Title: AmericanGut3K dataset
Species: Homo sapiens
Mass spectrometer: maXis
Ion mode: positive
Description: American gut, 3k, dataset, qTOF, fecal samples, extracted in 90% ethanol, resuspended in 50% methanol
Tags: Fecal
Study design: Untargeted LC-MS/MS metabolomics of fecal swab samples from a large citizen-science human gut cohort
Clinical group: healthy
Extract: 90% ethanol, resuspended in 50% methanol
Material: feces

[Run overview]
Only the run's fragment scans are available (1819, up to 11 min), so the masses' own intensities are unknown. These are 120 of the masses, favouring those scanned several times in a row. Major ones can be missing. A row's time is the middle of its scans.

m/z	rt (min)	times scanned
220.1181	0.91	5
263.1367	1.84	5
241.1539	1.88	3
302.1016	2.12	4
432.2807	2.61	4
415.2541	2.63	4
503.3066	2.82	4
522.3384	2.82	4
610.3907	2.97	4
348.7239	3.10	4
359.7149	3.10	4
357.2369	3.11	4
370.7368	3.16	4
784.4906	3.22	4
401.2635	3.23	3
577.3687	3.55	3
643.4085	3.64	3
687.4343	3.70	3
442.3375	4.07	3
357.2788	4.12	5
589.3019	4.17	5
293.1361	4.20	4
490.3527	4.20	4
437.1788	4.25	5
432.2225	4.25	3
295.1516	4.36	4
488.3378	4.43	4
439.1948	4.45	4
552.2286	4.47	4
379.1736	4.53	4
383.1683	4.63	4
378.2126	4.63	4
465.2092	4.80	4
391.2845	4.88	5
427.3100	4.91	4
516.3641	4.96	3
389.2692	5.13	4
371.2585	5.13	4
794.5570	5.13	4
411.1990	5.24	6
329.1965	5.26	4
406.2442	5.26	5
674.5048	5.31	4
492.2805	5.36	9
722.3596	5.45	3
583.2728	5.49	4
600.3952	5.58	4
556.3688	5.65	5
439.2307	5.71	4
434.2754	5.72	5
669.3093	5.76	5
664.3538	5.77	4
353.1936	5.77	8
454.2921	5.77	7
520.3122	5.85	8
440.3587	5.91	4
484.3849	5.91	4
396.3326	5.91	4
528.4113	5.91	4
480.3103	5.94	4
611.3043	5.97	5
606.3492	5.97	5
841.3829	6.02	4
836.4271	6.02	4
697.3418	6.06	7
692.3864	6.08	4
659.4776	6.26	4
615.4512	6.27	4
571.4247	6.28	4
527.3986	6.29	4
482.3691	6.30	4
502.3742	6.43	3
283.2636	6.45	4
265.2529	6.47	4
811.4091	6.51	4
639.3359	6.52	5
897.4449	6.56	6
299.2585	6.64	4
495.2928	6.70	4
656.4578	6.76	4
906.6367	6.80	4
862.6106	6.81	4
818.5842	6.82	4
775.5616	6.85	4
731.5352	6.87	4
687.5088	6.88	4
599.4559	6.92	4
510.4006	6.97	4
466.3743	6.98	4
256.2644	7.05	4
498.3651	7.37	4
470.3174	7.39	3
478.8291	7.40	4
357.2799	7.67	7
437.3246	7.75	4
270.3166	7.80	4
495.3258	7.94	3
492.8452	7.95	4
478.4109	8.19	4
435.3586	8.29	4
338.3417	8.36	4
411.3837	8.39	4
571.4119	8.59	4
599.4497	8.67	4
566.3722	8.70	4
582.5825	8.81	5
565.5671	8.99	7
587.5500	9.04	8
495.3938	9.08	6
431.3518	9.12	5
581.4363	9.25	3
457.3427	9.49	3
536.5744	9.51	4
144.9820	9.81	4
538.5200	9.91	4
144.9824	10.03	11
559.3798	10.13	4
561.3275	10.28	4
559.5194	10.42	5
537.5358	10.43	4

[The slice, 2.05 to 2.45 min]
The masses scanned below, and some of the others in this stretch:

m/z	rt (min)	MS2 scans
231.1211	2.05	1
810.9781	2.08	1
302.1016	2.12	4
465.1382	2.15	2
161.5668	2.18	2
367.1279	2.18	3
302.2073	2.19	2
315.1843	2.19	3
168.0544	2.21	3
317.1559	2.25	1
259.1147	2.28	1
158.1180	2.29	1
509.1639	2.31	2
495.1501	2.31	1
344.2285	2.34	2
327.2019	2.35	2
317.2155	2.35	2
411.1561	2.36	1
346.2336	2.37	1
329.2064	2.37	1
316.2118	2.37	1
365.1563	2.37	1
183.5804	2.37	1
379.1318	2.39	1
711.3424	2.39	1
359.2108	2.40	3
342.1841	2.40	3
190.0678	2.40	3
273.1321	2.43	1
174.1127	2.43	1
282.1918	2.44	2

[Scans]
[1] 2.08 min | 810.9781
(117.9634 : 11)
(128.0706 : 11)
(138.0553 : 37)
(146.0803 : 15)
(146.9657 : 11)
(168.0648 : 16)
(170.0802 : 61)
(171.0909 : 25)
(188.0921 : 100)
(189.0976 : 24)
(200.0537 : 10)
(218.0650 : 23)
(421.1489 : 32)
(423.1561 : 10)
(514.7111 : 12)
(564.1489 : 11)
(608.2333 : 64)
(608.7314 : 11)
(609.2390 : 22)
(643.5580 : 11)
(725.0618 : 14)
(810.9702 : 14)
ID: Small ions: 171.0909 C11H11N2+, 146.0803 C6H12NO3+, 138.0553 C7H8NO2+, 128.0706 C6H10NO2+. No confident formula. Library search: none.

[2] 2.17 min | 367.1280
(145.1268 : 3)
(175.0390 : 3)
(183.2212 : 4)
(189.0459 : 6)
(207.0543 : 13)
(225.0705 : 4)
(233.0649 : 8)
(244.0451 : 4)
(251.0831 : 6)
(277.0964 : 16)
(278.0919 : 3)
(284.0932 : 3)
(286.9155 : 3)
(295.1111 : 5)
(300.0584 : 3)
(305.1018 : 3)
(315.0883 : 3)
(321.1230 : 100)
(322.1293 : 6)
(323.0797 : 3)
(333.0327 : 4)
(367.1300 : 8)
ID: Ion formula probably C20H19N2O5+. This scan alone may not settle the call. (p = 0.90).
Peaks: m/z 367.1300 precursor; m/z 321.1230 C19H17N2O3+ loss of CH2O2; m/z 277.0964 C17H13N2O2+ loss of C3H6O3; m/z 207.0543 C13H7N2O+

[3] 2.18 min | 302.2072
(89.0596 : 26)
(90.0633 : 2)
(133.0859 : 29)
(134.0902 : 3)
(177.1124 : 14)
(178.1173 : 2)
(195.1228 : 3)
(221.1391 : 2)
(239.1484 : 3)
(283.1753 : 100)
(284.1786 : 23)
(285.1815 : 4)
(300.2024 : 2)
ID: Reads as magnesium adduct ion (MgC16H31O2Na+). (p = 0.53)

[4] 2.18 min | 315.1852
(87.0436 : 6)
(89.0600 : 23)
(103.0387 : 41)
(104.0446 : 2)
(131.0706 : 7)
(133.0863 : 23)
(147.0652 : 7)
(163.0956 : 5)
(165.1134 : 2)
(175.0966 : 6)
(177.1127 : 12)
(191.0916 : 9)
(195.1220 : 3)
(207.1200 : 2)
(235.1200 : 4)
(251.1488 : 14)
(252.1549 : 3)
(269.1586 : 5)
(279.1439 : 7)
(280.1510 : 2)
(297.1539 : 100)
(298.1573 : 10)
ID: Reads as magnesium adduct ion (MgC15H31O3S+). (p = 0.50)

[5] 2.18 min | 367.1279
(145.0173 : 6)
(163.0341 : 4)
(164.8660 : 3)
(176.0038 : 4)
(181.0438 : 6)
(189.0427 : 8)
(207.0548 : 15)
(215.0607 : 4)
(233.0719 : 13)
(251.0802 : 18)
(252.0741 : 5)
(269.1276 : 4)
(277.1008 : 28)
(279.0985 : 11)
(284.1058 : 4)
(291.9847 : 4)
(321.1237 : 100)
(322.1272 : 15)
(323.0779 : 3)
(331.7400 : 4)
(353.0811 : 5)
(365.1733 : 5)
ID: Ion formula probably C20H19N2O5+. This scan alone may not settle the call. (p = 0.90).
Peaks: m/z 321.1237 C19H17N2O3+ loss of CH2O2; m/z 279.0985 C13H15N2O5+ loss of C7H4; m/z 251.0802 C15H11N2O2+; m/z 233.0719 C15H9N2O+; m/z 207.0548 C13H7N2O+

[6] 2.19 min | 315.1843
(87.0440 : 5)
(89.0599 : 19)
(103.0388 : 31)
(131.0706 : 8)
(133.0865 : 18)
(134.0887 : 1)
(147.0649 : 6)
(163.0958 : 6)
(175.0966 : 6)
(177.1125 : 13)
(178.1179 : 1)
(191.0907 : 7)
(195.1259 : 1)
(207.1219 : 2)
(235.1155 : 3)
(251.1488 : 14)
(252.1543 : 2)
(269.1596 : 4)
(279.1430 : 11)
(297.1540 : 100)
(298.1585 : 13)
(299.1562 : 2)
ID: Reads as magnesium adduct ion (MgC15H31O3S+). (p = 0.50)

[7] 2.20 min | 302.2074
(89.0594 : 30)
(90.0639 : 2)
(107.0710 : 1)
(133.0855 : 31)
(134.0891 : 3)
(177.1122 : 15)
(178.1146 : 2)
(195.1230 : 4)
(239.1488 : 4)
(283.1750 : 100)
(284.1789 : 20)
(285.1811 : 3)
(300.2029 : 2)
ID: Reads as magnesium adduct ion (MgC16H31O2Na+). (p = 0.53)

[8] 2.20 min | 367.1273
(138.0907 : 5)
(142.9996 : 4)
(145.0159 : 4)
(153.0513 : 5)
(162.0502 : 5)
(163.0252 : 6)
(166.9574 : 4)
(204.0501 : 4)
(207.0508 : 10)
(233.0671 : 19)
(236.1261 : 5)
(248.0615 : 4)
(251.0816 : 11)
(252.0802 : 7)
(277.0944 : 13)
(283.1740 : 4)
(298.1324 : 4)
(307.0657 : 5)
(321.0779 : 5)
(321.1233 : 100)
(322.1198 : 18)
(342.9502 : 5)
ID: C20H19N2O5+; most likely C20H18N2O5 as [M+H]+. No structure assigned. This scan alone may not settle the call. (p = 0.74).
Peaks: m/z 321.1233 C19H17N2O3+ loss of CH2O2; m/z 277.0944 C14H15NO5+•; m/z 252.0802 C19H10N+; m/z 251.0816 C15H11N2O2+; m/z 233.0671 C12H11NO4+•; m/z 138.0907 C8H12NO+

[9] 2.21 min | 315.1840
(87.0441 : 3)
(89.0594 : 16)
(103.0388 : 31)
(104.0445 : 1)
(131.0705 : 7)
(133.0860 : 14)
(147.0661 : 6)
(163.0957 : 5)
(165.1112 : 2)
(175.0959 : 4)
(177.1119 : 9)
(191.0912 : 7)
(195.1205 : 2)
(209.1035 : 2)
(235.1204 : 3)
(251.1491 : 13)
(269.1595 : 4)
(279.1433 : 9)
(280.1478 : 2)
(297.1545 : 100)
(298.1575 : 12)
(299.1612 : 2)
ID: Reads as magnesium adduct ion (MgC15H31O3S+). (p = 0.50)

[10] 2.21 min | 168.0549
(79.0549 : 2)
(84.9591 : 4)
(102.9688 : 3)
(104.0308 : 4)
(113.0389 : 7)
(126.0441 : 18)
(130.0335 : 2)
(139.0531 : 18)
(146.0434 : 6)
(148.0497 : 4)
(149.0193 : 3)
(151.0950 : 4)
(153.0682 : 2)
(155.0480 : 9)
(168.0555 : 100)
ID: Losses from the precursor: C2H2O to 126.0441. Small ions: 113.0389 C9H5+. No confident formula. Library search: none.

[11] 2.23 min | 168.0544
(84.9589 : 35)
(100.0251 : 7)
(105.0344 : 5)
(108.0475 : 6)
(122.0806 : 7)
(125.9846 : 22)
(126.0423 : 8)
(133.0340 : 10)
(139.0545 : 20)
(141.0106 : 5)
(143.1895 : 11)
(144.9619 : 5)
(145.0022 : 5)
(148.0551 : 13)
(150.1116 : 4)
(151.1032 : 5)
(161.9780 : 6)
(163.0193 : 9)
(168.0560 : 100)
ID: Small ions: 122.0806 C4H12NO3+. No confident formula. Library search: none.

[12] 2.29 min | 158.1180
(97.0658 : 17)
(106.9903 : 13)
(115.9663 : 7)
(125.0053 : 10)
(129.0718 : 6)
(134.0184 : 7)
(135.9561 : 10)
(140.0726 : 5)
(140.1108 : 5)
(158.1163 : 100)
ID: Ion formula probably C8H16NO2+.

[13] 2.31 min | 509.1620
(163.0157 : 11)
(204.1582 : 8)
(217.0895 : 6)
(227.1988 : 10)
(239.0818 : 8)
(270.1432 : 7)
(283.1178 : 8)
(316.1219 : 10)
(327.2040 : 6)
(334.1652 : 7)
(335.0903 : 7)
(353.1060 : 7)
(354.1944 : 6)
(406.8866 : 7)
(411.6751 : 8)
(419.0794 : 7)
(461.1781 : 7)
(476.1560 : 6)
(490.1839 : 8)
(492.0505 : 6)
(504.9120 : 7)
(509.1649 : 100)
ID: Ion formula probably C22H30NaO12+. This scan alone may not settle the call.

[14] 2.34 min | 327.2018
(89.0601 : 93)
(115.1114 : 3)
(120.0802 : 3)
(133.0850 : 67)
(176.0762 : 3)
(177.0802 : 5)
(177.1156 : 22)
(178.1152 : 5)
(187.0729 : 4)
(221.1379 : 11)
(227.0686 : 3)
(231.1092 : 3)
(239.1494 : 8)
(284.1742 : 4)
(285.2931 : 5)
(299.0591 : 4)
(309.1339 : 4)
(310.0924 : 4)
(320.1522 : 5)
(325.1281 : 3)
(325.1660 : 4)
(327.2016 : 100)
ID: C14H30O8, seen as [M+H]+; assigned to heptaethylene glycol, OCCOCCOCCOCCOCCOCCOCCO. (p = 0.92). Class: Organooxygen compounds. This scan alone may not settle the call.
Chance of each structure for C14H30O8 [M+H]+: heptaethylene glycol, OCCOCCOCCOCCOCCOCCOCCO (0.92); something else (0.08)
Peaks: m/z 327.2016 precursor; m/z 239.1494 C10H23O6+ loss of C4H8O2; m/z 221.1379 C10H21O5+; m/z 89.0601 C4H9O2+

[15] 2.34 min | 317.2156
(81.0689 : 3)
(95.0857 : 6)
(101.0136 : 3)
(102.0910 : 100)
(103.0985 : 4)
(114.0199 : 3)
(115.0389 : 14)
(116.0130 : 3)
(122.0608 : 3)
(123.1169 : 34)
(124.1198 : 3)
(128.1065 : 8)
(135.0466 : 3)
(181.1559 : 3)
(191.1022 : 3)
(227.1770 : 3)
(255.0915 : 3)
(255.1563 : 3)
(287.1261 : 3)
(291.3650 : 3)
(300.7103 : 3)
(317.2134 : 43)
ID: Small ions: 123.1169 C9H15+, 115.0389 C5H7O3+, 95.0857 C7H11+. No confident formula. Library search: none.

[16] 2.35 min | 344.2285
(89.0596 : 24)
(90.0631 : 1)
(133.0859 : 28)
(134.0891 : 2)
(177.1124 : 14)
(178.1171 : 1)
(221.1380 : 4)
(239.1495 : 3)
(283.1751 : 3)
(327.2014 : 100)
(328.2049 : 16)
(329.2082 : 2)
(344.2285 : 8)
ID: Comes out with scan 14, and the two masses fit one molecule, C14H30O8, as [M+H]+ there and [M+NH4]+ here. C14H30O8, seen as [M+NH4]+; assigned to heptaethylene glycol, OCCOCCOCCOCCOCCOCCOCCO. (p = 0.97). Class: Organooxygen compounds.
Chance of each structure for C14H30O8 [M+NH4]+: heptaethylene glycol, OCCOCCOCCOCCOCCOCCOCCO (0.97); something else (0.03)
Peaks: m/z 344.2285 precursor; m/z 327.2014 C14H31O8+ loss of NH3; m/z 177.1124 C8H17O4+; m/z 89.0596 C4H9O2+

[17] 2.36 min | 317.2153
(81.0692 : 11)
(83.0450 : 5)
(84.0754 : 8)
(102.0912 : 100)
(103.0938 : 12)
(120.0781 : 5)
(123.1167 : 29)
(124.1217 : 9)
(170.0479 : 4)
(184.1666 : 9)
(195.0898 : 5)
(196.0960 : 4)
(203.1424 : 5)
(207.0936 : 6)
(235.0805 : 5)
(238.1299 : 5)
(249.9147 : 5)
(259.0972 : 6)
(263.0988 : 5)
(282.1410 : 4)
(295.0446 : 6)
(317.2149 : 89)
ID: Ion formula probably C16H30NO5+. The selected precursor is its M+1 isotope peak. (p = 0.63)

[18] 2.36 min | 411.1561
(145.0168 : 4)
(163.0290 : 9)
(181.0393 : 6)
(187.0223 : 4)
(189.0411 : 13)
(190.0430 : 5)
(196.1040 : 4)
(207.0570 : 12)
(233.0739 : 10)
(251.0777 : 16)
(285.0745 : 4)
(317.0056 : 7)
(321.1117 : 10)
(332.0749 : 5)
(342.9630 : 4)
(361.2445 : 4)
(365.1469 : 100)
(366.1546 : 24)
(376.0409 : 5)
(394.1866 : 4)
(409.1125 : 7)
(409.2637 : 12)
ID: C22H23N2O6+; most likely C22H22N2O6 as [M+H]+. No structure assigned. This scan alone may not settle the call. (p = 0.73).
Chance of each structure for C22H22N2O6 [M+H]+: COc1cccc(C2NC(Cc3ccccc3)(C(=O)O)C3C(=O)N(C)C(=O)C23)c1O (0.14); CCC1(C(=O)O)NC(c2cccc(OC)c2O)C2C(=O)N(c3ccccc3)C(=O)C21 (0.13); COc1cccc(C2NC(C)(C(=O)O)C3C(=O)N(Cc4ccccc4)C(=O)C23)c1O (0.03); COc1ccc(C2NC(C)(C(=O)O)C3C(=O)N(Cc4ccccc4)C(=O)C23)c(O)c1 (0.03); something else (0.67)
Peaks: m/z 366.1546 C21H22N2O4+•; m/z 365.1469 C21H21N2O4+ loss of CH2O2; m/z 321.1117 C20H17O4+ loss of C2H6N2O2; m/z 285.0745 C16H13O5+; m/z 251.0777 C12H13NO5+•; m/z 189.0411 C10H7NO3+•

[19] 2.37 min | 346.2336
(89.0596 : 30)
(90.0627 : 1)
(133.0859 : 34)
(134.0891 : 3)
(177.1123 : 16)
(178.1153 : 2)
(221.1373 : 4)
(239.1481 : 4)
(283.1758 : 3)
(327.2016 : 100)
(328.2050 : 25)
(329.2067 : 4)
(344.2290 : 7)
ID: Small ions: 89.0596 C4H9O2+. No confident formula. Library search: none.

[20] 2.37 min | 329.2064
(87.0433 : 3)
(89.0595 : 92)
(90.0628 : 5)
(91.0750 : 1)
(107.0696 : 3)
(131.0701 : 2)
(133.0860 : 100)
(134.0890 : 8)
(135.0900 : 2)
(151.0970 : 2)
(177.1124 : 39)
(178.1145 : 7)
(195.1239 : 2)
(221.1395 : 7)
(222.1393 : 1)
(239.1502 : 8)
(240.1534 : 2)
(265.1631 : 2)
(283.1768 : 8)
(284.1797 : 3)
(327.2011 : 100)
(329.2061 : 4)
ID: Small ions: 89.0595 C4H9O2+. No confident formula. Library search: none.

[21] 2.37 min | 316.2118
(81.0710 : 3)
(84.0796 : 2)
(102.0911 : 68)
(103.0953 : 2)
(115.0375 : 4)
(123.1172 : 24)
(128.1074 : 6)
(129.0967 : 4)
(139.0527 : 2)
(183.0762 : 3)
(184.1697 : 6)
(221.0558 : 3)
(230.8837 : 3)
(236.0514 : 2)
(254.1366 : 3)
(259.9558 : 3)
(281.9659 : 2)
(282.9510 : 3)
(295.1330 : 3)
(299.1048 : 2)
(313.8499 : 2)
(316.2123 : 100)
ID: Ion formula probably C16H30NO5+. (p = 0.60).
Chance of each structure for C16H29NO5 [M+H]+: COC(=O)CCC(=O)OCCN1C(C)(C)CC(O)CC1(C)C (0.38); something else (0.62)
Peaks: m/z 316.2123 precursor; m/z 184.1697 C11H22NO+; m/z 128.1074 C7H14NO+; m/z 123.1172 C9H15+; m/z 102.0911 C5H12NO+

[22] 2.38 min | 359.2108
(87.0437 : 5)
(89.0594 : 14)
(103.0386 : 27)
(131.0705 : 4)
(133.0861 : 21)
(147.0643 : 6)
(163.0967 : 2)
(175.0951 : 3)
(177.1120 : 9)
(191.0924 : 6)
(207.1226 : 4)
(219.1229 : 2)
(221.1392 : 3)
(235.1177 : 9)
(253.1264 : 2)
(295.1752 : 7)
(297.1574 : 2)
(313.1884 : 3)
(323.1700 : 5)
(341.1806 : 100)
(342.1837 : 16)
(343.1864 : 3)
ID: Reads as magnesium adduct ion (MgC17H35O4S+). (p = 0.81)

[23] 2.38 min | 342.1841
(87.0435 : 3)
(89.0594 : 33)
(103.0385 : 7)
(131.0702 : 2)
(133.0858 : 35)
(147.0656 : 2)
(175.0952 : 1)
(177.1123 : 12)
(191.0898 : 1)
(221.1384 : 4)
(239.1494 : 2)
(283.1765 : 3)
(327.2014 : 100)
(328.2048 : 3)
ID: Reads as magnesium adduct ion (MgC18H28N3S+). (p = 0.64)

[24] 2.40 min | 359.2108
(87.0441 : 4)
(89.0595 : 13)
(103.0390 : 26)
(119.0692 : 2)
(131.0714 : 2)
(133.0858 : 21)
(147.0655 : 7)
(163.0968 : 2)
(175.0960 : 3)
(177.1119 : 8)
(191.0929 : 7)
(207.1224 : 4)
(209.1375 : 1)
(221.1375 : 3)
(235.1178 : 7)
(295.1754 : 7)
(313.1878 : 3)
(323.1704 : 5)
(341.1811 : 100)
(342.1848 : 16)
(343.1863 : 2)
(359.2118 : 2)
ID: Reads as magnesium adduct ion (MgC17H35O4S+). (p = 0.81)

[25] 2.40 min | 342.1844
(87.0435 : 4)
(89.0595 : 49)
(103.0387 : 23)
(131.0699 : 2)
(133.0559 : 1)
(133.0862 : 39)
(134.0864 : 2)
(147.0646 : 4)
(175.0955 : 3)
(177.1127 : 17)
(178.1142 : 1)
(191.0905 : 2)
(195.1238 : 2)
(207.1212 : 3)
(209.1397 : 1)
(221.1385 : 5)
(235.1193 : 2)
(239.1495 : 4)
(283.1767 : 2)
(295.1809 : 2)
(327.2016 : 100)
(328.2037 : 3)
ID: Reads as magnesium adduct ion (MgC18H28N3S+). (p = 0.64)

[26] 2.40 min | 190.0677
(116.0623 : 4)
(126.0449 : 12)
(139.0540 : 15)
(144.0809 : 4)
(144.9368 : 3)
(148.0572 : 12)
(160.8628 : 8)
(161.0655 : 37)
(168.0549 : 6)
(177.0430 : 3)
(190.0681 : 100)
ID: Losses from the precursor: C2H2O to 148.0572. Small ions: 144.0809 C10H10N+. No confident formula. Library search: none.

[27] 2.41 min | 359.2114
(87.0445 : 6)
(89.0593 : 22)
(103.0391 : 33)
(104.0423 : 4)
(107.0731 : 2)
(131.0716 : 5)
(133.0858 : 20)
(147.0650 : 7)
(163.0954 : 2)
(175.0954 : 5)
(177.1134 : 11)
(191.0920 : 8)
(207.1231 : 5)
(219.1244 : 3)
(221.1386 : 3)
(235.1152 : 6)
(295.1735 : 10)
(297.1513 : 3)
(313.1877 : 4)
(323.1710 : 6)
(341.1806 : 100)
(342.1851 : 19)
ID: Reads as magnesium adduct ion (MgC17H35O4S+). (p = 0.81)

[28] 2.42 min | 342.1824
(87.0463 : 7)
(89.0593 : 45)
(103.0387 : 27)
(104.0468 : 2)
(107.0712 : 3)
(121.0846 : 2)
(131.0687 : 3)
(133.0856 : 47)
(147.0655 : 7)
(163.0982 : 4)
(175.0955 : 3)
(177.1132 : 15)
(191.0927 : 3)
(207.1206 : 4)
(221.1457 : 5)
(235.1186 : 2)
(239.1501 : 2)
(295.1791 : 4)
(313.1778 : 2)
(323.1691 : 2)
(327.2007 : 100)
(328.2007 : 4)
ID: Reads as magnesium adduct ion (MgC18H28N3S+). (p = 0.64)

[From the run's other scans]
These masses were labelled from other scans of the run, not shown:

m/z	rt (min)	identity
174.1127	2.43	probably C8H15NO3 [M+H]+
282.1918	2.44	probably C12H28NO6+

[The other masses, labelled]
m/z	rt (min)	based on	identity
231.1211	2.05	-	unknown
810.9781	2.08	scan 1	unknown
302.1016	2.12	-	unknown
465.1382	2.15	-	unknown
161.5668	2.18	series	likely an ethoxylated polymer, one of a series 44.026 Da apart in neutral mass
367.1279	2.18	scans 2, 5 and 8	probably C20H18N2O5 [M+H]+
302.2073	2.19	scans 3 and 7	probably a magnesium adduct ion
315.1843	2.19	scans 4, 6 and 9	probably a magnesium adduct ion, in a PEG-type series, so probably a contaminant
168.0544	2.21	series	likely an ethoxylated polymer, one of a series 44.026 Da apart in neutral mass
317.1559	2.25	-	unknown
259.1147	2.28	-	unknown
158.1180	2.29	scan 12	tentatively C8H16NO2+
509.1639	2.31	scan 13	tentatively C22H30NaO12+
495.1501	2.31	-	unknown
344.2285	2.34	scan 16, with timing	probably [M+NH4]+ of the molecule that gives 327.2019 (likely heptaethylene glycol), usually a lab contaminant
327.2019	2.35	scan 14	likely heptaethylene glycol, C14H30O8 [M+H]+, usually a lab contaminant
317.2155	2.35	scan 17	perhaps an isotope peak of C16H30NO5+
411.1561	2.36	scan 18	probably C22H22N2O6 [M+H]+
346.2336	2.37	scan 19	unknown
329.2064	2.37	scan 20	unknown
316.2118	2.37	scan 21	tentatively C16H30NO5+
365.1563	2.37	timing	probably [M+K]+ of the molecule that gives 327.2019 (likely heptaethylene glycol), usually a lab contaminant
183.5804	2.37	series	likely an ethoxylated polymer, one of a series 44.026 Da apart in neutral mass
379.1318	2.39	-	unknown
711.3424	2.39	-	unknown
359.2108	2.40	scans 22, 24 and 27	probably a magnesium adduct ion, in a PEG-type series, so probably a contaminant
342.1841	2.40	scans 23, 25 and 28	probably a magnesium adduct ion, in a PEG-type series, so probably a contaminant
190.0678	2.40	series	likely an ethoxylated polymer, one of a series 44.026 Da apart in neutral mass
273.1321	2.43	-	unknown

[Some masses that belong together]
- At 2.35 min, 3 masses probably come from one molecule, likely heptaethylene glycol (C14H30O8), usually a lab contaminant: 327.2019 [M+H]+, 344.2285 [M+NH4]+ and 365.1563 [M+K]+.